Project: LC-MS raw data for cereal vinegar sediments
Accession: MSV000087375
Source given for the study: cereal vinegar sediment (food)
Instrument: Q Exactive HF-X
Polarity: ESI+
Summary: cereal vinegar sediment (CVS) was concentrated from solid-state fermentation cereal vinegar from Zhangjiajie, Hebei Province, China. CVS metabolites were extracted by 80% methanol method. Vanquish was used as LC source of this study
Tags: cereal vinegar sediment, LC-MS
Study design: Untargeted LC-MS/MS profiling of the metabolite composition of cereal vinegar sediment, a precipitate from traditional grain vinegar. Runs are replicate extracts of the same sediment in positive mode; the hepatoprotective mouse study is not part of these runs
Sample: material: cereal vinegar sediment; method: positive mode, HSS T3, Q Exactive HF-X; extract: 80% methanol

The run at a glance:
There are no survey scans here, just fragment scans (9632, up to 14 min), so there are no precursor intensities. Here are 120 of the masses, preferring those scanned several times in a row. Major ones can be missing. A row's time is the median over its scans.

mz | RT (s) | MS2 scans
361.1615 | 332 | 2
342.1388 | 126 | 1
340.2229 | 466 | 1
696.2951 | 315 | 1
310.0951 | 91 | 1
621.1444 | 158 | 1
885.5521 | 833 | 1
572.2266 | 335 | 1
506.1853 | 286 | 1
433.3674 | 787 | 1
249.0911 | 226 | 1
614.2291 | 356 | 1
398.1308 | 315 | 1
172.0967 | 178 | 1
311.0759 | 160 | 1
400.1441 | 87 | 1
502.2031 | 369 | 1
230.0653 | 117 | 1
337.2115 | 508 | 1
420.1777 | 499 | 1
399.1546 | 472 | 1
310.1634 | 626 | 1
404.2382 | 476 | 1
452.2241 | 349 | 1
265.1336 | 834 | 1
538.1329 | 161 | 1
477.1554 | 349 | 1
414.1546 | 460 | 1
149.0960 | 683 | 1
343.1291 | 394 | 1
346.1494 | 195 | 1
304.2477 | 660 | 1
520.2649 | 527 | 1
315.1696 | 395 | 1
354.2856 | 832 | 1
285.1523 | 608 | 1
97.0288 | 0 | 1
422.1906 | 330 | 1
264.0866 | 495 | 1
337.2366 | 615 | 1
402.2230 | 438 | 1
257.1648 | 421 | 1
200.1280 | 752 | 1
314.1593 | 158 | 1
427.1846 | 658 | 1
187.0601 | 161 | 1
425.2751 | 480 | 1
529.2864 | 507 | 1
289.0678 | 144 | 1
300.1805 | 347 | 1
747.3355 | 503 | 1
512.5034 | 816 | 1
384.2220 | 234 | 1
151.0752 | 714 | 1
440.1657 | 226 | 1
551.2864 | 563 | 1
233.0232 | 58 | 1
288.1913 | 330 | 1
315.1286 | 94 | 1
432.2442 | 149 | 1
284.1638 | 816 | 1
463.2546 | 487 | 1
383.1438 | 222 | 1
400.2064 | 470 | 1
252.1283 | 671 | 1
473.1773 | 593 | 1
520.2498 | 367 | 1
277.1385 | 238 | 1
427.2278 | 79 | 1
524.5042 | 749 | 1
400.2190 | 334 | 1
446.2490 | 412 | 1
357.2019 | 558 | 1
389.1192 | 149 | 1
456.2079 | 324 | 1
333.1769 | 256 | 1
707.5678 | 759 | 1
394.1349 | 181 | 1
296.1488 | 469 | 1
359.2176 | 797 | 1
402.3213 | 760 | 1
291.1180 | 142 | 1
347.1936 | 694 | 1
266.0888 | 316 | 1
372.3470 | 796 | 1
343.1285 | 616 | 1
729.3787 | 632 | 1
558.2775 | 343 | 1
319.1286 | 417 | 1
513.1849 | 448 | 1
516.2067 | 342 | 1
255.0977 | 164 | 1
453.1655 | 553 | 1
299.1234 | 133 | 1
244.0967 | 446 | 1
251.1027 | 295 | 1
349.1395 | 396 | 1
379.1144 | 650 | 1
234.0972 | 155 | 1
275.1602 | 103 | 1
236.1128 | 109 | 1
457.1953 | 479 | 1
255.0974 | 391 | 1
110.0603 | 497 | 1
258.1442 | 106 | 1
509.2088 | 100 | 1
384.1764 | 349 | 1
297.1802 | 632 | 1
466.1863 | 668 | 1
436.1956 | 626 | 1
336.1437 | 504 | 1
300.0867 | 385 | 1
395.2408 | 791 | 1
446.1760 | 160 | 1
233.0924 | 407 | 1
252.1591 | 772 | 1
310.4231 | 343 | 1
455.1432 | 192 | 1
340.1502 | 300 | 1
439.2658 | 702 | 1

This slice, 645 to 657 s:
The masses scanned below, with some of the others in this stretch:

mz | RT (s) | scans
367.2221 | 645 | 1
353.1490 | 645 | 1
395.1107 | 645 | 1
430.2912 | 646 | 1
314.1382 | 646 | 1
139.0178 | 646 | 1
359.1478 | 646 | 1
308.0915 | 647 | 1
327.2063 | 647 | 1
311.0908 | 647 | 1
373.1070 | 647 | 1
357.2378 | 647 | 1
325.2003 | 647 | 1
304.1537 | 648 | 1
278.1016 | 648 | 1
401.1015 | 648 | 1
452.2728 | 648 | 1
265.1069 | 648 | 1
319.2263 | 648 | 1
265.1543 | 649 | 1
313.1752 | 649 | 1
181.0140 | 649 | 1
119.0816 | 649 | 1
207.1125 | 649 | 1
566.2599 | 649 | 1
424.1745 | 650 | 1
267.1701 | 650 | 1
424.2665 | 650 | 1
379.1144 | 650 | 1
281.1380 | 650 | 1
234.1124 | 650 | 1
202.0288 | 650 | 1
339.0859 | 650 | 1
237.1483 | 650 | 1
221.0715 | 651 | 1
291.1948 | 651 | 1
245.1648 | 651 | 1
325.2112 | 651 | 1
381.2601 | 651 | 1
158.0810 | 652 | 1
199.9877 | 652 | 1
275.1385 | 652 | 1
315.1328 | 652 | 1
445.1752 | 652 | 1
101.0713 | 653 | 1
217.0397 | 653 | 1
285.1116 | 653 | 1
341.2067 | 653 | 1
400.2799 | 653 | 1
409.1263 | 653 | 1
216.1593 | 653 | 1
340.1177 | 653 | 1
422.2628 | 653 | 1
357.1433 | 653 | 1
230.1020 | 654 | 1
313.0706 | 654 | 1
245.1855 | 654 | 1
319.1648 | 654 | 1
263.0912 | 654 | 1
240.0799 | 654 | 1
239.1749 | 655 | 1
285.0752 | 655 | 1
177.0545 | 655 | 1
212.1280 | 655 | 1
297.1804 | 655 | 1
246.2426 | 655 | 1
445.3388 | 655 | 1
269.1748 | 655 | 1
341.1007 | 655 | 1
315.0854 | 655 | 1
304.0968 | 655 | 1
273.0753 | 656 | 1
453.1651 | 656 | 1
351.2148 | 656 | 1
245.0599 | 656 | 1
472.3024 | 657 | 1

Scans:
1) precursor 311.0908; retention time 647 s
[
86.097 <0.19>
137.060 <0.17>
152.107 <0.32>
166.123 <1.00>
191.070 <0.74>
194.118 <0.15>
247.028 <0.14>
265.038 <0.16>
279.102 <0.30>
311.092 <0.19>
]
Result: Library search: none. No confident formula. Fragments with one fitting formula: 166.123 C10H16NO+, 152.107 C9H14NO+, 86.097 C5H12N+.

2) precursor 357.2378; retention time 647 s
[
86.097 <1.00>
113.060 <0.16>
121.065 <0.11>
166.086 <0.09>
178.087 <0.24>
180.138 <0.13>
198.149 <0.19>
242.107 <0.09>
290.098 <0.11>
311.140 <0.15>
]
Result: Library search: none. Tentative formulas, best first: C18H33N2O5+ 0.34. Fragments with one fitting formula: 121.065 C8H9O+, 113.060 C6H9O2+, 86.097 C5H12N+.

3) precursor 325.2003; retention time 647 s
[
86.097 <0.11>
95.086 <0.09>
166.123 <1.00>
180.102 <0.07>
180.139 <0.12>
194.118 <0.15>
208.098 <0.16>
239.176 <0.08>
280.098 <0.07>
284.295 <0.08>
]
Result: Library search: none. No confident formula. Fragments with one fitting formula: 166.123 C10H16NO+, 95.086 C7H11+, 86.097 C5H12N+.

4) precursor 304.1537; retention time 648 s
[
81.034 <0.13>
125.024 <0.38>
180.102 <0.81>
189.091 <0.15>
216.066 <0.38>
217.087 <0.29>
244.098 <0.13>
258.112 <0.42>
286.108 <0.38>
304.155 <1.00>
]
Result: Best ion formula, uncertain: C17H22NO4+. Another ion of the same compound would help confirm this.
Assigned peaks: 304.155 = precursor; 244.098 = C14H14NO3+; 217.087 = C13H13O3+; 216.066 = C12H10NO3+; 189.091 = C12H13O2+; 180.102 = C10H14NO2+; 125.024 = C6H5O3+; 81.034 = C5H5O+

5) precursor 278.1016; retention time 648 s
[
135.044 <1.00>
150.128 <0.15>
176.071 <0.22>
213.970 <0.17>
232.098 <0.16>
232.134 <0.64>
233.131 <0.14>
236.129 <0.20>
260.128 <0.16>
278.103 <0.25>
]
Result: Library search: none. No confident formula. Precursor loses CH2O2 to 232.098.

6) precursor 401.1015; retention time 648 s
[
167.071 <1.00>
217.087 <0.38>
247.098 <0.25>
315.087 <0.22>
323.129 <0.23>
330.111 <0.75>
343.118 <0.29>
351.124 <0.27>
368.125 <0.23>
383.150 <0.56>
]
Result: Probably not a sample metabolite as such: calcium adduct ion, CaC18H21N2O6+.

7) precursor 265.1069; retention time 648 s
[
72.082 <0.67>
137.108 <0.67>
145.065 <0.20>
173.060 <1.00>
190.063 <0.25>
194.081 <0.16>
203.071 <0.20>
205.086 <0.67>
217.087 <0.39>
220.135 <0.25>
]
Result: The ion is C14H17O5+.
Assigned peaks: 217.087 = C13H13O3+; 205.086 = C12H13O3+; 203.071 = C12H11O3+; 190.063 = C11H10O3+•; 173.060 = C11H9O2+; 145.065 = C10H9O+

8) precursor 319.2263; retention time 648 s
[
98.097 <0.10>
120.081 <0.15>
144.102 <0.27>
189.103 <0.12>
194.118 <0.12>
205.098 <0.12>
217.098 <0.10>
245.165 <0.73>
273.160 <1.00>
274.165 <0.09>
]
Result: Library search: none. No confident formula. Fragments with one fitting formula: 98.097 C6H12N+.

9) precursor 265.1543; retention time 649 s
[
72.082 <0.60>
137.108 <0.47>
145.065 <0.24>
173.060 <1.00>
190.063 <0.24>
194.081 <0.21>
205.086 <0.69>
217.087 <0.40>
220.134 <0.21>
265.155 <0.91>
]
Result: The ion is C14H21N2O3+.
Assigned peaks: 265.155 = precursor; 220.134 = C13H18NO2+; 205.086 = C12H13O3+; 194.081 = C10H12NO3+; 190.063 = C11H10O3+•; 173.060 = C11H9O2+; 145.065 = C10H9O+; 137.108 = C8H13N2+; 72.082 = C4H10N+

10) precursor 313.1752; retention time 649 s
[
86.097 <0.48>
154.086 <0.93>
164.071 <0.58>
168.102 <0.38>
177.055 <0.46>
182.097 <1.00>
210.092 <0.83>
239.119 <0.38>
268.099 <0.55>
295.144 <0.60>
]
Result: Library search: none. Tentative formulas, best first: C15H25N2O5+ 0.24. Fragments with one fitting formula: 154.086 C8H12NO2+, 86.097 C5H12N+.

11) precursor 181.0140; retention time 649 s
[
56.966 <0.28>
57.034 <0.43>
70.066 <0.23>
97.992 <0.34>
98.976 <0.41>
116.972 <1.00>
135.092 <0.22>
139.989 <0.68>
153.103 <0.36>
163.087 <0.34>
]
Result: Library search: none. No confident formula.

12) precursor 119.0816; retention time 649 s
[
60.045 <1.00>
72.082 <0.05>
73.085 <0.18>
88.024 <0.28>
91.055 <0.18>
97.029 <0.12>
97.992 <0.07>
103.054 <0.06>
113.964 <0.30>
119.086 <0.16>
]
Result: Best ion formula, uncertain: C4H11N2O2+. Another ion of the same compound would help confirm this.

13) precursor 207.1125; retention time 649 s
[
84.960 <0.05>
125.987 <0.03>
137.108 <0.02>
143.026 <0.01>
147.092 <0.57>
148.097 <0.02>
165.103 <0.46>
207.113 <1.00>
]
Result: The ion is C11H15N2O2+.
Assigned peaks: 207.113 = precursor; 165.103 = C9H13N2O+; 147.092 = C9H11N2+

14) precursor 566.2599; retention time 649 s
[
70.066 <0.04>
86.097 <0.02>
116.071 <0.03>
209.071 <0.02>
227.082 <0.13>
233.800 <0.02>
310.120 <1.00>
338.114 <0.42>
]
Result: Likely formula C29H35N5O7 ([M+H]+, ion C29H36N5O7+). Likely class: Carboxylic acids and derivatives.
Structure candidates for C29H35N5O7 [M+H]+, most likely first: 7% Cc1nc(C(=O)NC(CCC(=O)O)C(=O)NC(CC(C)C)C(=O)N2CCCC2C(=O)O)cc2c1[nH]c1ccccc12 (in silico); 7% CCC(C)C(NC(=O)C(CCC(=O)O)NC(=O)c1cc2c([nH]c3ccccc32)c(C)n1)C(=O)N1CCCC1C(=O)O (in silico); 86% other
Assigned peaks: 310.120 = C17H16N3O3+; 227.082 = C13H11N2O2+; 70.066 = C4H8N+

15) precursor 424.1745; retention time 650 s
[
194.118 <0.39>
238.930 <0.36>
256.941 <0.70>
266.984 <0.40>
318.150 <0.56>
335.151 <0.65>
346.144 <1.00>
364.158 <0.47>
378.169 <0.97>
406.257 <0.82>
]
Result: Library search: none. No confident formula.

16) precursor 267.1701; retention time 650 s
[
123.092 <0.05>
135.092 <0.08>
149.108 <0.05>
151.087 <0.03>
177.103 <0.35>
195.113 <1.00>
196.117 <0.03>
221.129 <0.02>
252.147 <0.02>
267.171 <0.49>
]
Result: The ion is C14H23N2O3+.
Assigned peaks: 267.171 = precursor; 195.113 = C10H15N2O2+; 177.103 = C10H13N2O+; 149.108 = C9H13N2+; 135.092 = C8H11N2+; 123.092 = C7H11N2+

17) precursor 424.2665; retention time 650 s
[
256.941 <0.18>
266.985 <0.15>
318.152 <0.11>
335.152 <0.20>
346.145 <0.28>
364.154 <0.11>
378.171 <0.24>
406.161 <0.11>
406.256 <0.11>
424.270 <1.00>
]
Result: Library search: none. No confident formula.

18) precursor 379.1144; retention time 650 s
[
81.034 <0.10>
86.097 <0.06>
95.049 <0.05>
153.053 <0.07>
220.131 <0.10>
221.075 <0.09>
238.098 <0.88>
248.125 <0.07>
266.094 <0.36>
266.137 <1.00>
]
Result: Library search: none. No confident formula. Fragments with one fitting formula: 95.049 C6H7O+, 86.097 C5H12N+, 81.034 C5H5O+.

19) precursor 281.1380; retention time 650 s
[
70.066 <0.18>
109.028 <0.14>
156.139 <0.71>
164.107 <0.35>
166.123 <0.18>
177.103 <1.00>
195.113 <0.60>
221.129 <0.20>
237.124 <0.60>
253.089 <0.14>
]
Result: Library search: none. No confident formula. Fragments with one fitting formula: 164.107 C10H14NO+, 109.028 C6H5O2+, 70.066 C4H8N+.

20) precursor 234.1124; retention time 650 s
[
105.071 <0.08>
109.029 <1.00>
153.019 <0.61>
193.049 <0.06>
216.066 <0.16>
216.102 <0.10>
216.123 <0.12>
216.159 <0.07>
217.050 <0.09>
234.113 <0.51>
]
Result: The ion is C13H16NO3+.
Assigned peaks: 234.113 = precursor; 109.029 = C6H5O2+; 105.071 = C8H9+

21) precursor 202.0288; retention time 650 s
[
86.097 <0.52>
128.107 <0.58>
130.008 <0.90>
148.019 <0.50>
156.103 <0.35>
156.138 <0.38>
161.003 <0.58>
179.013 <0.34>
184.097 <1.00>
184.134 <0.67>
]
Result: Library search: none. No confident formula.

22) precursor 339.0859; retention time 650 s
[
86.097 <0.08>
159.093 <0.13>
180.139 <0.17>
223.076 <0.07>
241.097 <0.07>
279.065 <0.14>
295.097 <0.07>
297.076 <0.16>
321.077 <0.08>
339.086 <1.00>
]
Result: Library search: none. Tentative formulas, best first: C11H19N2O8S+ 0.47. Precursor loses H2O to 321.077, C2H2O to 297.076, CO2 to 295.097, C2H4O2 to 279.065. Fragments with one fitting formula: 159.093 C10H11N2+, 86.097 C5H12N+.

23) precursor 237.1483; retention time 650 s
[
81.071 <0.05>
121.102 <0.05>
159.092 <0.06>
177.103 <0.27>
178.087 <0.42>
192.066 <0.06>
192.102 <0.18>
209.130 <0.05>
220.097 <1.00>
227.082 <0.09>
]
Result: Best ion formula, uncertain: C14H21O3+. Some main peaks are unassigned, so the spectrum may be mixed.

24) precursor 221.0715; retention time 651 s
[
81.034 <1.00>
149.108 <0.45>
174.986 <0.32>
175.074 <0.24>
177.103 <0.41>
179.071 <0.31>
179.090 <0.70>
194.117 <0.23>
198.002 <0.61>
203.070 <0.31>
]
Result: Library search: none. No confident formula. Fragments with one fitting formula: 81.034 C5H5O+.

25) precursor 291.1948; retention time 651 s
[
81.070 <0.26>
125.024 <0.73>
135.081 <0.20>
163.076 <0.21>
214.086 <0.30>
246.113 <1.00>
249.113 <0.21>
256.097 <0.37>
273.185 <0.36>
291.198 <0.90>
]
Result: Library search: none. No confident formula. Precursor loses H2O to 273.185. Fragments with one fitting formula: 135.081 C9H11O+, 125.024 C6H5O3+, 81.070 C6H9+.

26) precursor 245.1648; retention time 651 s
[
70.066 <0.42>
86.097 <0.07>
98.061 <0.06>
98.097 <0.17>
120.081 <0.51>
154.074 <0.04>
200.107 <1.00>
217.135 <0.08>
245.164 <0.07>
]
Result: Best ion formula, uncertain: C15H21N2O+.
Assigned peaks: 245.164 = precursor; 217.135 = C13H17N2O+; 200.107 = C13H14NO+; 120.081 = C8H10N+; 98.097 = C6H12N+; 98.061 = C5H8NO+; 86.097 = C5H12N+; 70.066 = C4H8N+

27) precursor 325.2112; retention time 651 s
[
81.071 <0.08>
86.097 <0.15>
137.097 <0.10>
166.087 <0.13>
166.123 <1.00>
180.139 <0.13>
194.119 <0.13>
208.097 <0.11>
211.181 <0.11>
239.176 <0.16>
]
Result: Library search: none. Tentative formulas, best first: C17H29N2O4+ 0.17. Fragments with one fitting formula: 166.123 C10H16NO+, 137.097 C9H13O+, 86.097 C5H12N+, 81.071 C6H9+.

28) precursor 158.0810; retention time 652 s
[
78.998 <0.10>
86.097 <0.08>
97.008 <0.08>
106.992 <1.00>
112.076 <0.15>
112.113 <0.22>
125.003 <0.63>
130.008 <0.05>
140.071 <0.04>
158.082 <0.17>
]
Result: The ion is C7H12NO3+. Some main peaks are unassigned, so the spectrum may be mixed.

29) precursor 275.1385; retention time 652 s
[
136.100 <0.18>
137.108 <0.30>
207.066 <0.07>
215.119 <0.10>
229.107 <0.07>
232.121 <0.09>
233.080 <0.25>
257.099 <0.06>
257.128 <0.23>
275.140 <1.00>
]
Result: The ion is C15H19N2O3+. Another ion of the same compound would help confirm this.
Assigned peaks: 275.140 = precursor; 232.121 = C13H16N2O2+•; 215.119 = C13H15N2O+; 137.108 = C8H13N2+; 136.100 = C8H12N2+•

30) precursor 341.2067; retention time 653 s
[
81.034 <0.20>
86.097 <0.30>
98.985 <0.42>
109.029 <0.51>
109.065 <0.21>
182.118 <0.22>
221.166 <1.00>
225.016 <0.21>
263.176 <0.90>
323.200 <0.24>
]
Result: Best ion formula, uncertain: C17H29N2O5+.
Assigned peaks: 263.176 = C15H23N2O2+; 221.166 = C13H21N2O+; 182.118 = C10H16NO2+; 109.065 = C7H9O+; 109.029 = C6H5O2+; 86.097 = C5H12N+; 81.034 = C5H5O+

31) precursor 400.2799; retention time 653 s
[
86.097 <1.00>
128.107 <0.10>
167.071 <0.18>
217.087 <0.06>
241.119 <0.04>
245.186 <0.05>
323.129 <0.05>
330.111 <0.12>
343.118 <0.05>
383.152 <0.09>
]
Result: Likely formula C20H37N3O5 ([M+H]+, ion C20H38N3O5+). Another ion of the same compound would help confirm this.
Assigned peaks: 245.186 = C12H25N2O3+; 241.119 = C11H17N2O4+; 217.087 = C13H13O3+; 167.071 = C9H11O3+; 128.107 = C7H14NO+; 86.097 = C5H12N+

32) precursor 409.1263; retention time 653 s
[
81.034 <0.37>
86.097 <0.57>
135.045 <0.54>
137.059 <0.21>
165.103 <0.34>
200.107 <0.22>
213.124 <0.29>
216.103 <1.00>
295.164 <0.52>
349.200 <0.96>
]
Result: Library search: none. No confident formula. Fragments with one fitting formula: 165.103 C9H13N2O+, 86.097 C5H12N+.

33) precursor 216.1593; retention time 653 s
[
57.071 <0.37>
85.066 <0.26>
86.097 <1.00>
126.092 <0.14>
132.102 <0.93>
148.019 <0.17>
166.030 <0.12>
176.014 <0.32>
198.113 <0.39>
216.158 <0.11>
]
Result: Likely formula C11H21NO3 ([M+H]+, ion C11H22NO3+). Likely class: Carboxylic acids and derivatives.
Assigned peaks: 216.158 = precursor; 132.102 = C6H14NO2+; 126.092 = C7H12NO+; 86.097 = C5H12N+; 85.066 = C5H9O+; 57.071 = C4H9+

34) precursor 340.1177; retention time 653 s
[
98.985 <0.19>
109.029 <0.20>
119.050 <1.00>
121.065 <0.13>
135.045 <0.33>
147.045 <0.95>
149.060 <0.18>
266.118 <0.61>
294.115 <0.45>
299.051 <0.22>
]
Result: Likely formula C19H17NO5 ([M+H]+, ion C19H18NO5+).
Assigned peaks: 294.115 = C18H16NO3+; 266.118 = C17H16NO2+; 149.060 = C9H9O2+; 147.045 = C9H7O2+; 135.045 = C8H7O2+; 121.065 = C8H9O+; 119.050 = C8H7O+; 109.029 = C6H5O2+

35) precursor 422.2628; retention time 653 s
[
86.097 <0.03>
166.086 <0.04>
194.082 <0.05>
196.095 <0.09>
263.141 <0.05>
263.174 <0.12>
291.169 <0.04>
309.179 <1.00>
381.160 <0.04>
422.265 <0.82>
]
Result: Comes out with scan 31, and together they fit one molecule, C20H37N3O5, as [M+H]+ there and [M+Na]+ here. The ion is then C20H37N3NaO5+.
Assigned peaks: 422.265 = precursor; 309.179 = C14H26N2NaO4+; 263.174 = C13H24N2NaO2+; 196.095 = C8H15NNaO3+; 194.082 = C10H12NO3+; 166.086 = C9H12NO2+

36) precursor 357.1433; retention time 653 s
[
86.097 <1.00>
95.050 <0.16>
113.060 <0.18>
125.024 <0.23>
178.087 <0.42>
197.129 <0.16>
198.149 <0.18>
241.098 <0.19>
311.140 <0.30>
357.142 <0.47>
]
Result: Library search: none. Tentative formulas, best first: C19H21N2O5+ 0.45. Precursor loses CH2O2 to 311.140. Fragments with one fitting formula: 125.024 C6H5O3+, 113.060 C6H9O2+, 95.050 C6H7O+, 86.097 C5H12N+.

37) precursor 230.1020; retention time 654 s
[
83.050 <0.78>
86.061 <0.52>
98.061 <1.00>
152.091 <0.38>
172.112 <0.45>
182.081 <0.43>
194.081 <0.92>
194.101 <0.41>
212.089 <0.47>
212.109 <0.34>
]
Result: The ion is C10H16NO5+.
Assigned peaks: 194.081 = C10H12NO3+; 182.081 = C9H12NO3+; 98.061 = C5H8NO+; 86.061 = C4H8NO+; 83.050 = C5H7O+

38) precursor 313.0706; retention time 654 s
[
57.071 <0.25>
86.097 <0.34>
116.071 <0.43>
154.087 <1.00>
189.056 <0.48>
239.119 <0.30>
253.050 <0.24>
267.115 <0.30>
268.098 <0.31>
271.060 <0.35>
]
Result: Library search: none. No confident formula. Precursor loses C2H2O to 271.060, C2H4O2 to 253.050. Fragments with one fitting formula: 154.087 C8H12NO2+, 116.071 C5H10NO2+, 86.097 C5H12N+.

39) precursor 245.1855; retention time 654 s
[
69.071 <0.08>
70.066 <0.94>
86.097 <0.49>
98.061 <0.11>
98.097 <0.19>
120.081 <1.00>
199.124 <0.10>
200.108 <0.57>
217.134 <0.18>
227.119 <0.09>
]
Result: Likely formula C12H24N2O3 ([M+H]+, ion C12H25N2O3+).
Structure candidates for C12H24N2O3 [M+H]+, most likely first: 8% Isoleucylisoleucine, CCC(C)C(N)C(=O)NC(C(=O)O)C(C)CC; 6% H-Leu-Ile-OH, CCC(C)C(NC(=O)C(N)CC(C)C)C(=O)O; 5% Leucylleucine, CC(C)CC(N)C(=O)NC(CC(C)C)C(=O)O; 4% H-Ile-Leu-OH, CCC(C)C(N)C(=O)NC(CC(C)C)C(=O)O; 77% other
Assigned peaks: 120.081 = C8H10N+; 98.097 = C6H12N+; 98.061 = C5H8NO+; 86.097 = C5H12N+; 70.066 = C4H8N+; 69.071 = C5H9+

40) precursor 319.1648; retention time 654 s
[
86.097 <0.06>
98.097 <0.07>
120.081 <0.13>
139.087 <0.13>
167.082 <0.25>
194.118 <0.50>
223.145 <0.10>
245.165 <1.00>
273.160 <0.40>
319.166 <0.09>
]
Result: The ion is C17H23N2O4+. Likely class: Carboxylic acids and derivatives.
Assigned peaks: 319.166 = precursor; 273.160 = C16H21N2O2+; 245.165 = C15H21N2O+; 223.145 = C12H19N2O2+; 194.118 = C11H16NO2+; 167.082 = C8H11N2O2+; 139.087 = C7H11N2O+; 120.081 = C8H10N+; 98.097 = C6H12N+; 86.097 = C5H12N+

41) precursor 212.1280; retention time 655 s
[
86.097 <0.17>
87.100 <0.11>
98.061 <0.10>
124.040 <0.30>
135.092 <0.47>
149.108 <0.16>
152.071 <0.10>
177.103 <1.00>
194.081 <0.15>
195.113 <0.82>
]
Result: Likely formula C11H17NO3 ([M+H]+, ion C11H18NO3+). Some main peaks are unassigned, so the spectrum may be mixed.

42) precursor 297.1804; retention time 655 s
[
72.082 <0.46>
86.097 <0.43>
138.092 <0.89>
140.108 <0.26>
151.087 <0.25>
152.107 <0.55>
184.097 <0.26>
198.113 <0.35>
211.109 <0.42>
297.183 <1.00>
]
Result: Best ion formula, uncertain: C15H25N2O4+.
Assigned peaks: 297.183 = precursor; 211.109 = C10H15N2O3+; 198.113 = C10H16NO3+; 184.097 = C9H14NO3+; 152.107 = C9H14NO+; 151.087 = C8H11N2O+; 140.108 = C8H14NO+; 138.092 = C8H12NO+; 86.097 = C5H12N+; 72.082 = C4H10N+

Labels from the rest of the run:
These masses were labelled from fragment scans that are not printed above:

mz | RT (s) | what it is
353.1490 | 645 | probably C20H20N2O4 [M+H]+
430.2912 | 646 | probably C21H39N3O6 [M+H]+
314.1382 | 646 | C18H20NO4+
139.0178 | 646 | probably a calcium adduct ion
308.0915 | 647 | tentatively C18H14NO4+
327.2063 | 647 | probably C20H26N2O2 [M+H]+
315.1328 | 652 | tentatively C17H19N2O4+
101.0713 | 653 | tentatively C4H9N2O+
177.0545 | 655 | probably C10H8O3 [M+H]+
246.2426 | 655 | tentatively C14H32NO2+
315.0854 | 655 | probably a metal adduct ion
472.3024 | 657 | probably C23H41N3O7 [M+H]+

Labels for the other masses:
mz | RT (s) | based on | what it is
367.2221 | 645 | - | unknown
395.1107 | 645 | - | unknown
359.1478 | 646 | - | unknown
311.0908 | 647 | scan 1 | unknown
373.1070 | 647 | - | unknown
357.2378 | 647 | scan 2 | unknown
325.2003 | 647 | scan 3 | unknown
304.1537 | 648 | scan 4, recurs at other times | tentatively C17H22NO4+ (perhaps background, or a peak's tail)
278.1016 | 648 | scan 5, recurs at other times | unknown (perhaps background, or a peak's tail)
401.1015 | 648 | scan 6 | probably a calcium adduct ion
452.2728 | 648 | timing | probably [M+Na]+ of the molecule that gives 430.2912 (C21H39N3O6)
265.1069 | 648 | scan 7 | C14H17O5+
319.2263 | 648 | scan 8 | unknown
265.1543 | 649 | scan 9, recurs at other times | C14H21N2O3+ (perhaps background, or a peak's tail)
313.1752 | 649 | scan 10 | unknown
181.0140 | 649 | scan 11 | unknown
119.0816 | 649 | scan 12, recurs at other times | tentatively C4H11N2O2+ (perhaps background, or a peak's tail)
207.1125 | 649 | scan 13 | C11H15N2O2+
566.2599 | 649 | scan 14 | probably C29H35N5O7 [M+H]+
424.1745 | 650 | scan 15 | unknown
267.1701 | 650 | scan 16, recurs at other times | C14H23N2O3+ (perhaps background, or a peak's tail)
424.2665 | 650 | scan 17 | unknown
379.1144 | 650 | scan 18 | unknown
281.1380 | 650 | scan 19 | unknown
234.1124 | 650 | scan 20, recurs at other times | C13H16NO3+ (perhaps background, or a peak's tail)
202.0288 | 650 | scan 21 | unknown
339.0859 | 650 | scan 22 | unknown
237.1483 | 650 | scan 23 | tentatively C14H21O3+ (the spectrum may be mixed)
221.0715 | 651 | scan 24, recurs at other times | unknown (perhaps background, or a peak's tail)
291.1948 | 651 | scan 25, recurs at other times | unknown (perhaps background, or a peak's tail)
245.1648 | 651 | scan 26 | tentatively C15H21N2O+
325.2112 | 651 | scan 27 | unknown
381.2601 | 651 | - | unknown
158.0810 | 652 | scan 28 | probably C7H12NO3+ (the spectrum may be mixed)
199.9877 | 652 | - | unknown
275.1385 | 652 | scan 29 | probably C15H19N2O3+
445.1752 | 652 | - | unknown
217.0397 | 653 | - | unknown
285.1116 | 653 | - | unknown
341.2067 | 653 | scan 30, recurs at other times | tentatively C17H29N2O5+ (perhaps background, or a peak's tail)
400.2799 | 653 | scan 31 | probably C20H37N3O5 [M+H]+
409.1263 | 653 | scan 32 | unknown
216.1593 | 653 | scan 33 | probably C11H21NO3 [M+H]+
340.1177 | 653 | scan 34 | probably C19H17NO5 [M+H]+
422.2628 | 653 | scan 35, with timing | probably [M+Na]+ of the molecule that gives 400.2799 (C20H37N3O5)
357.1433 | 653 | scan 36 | unknown
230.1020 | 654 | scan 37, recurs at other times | C10H16NO5+ (perhaps background, or a peak's tail)
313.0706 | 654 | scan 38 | unknown
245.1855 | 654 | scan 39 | probably C12H24N2O3 [M+H]+
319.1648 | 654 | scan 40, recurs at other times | C17H23N2O4+ (perhaps background, or a peak's tail)
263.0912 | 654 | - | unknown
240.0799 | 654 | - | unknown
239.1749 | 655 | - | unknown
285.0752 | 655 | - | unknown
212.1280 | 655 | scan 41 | probably C11H17NO3 [M+H]+ (the spectrum may be mixed)
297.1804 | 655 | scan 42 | tentatively C15H25N2O4+
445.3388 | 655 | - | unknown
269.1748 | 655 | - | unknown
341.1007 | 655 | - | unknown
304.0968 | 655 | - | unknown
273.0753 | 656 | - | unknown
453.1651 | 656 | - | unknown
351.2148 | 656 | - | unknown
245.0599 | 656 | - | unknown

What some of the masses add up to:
- At 646 s, 2 masses probably come from one molecule, C21H39N3O6: 430.2912 [M+H]+ and 452.2728 [M+Na]+.
- At 653 s, 2 masses probably come from one molecule, C20H37N3O5: 400.2799 [M+H]+ and 422.2628 [M+Na]+.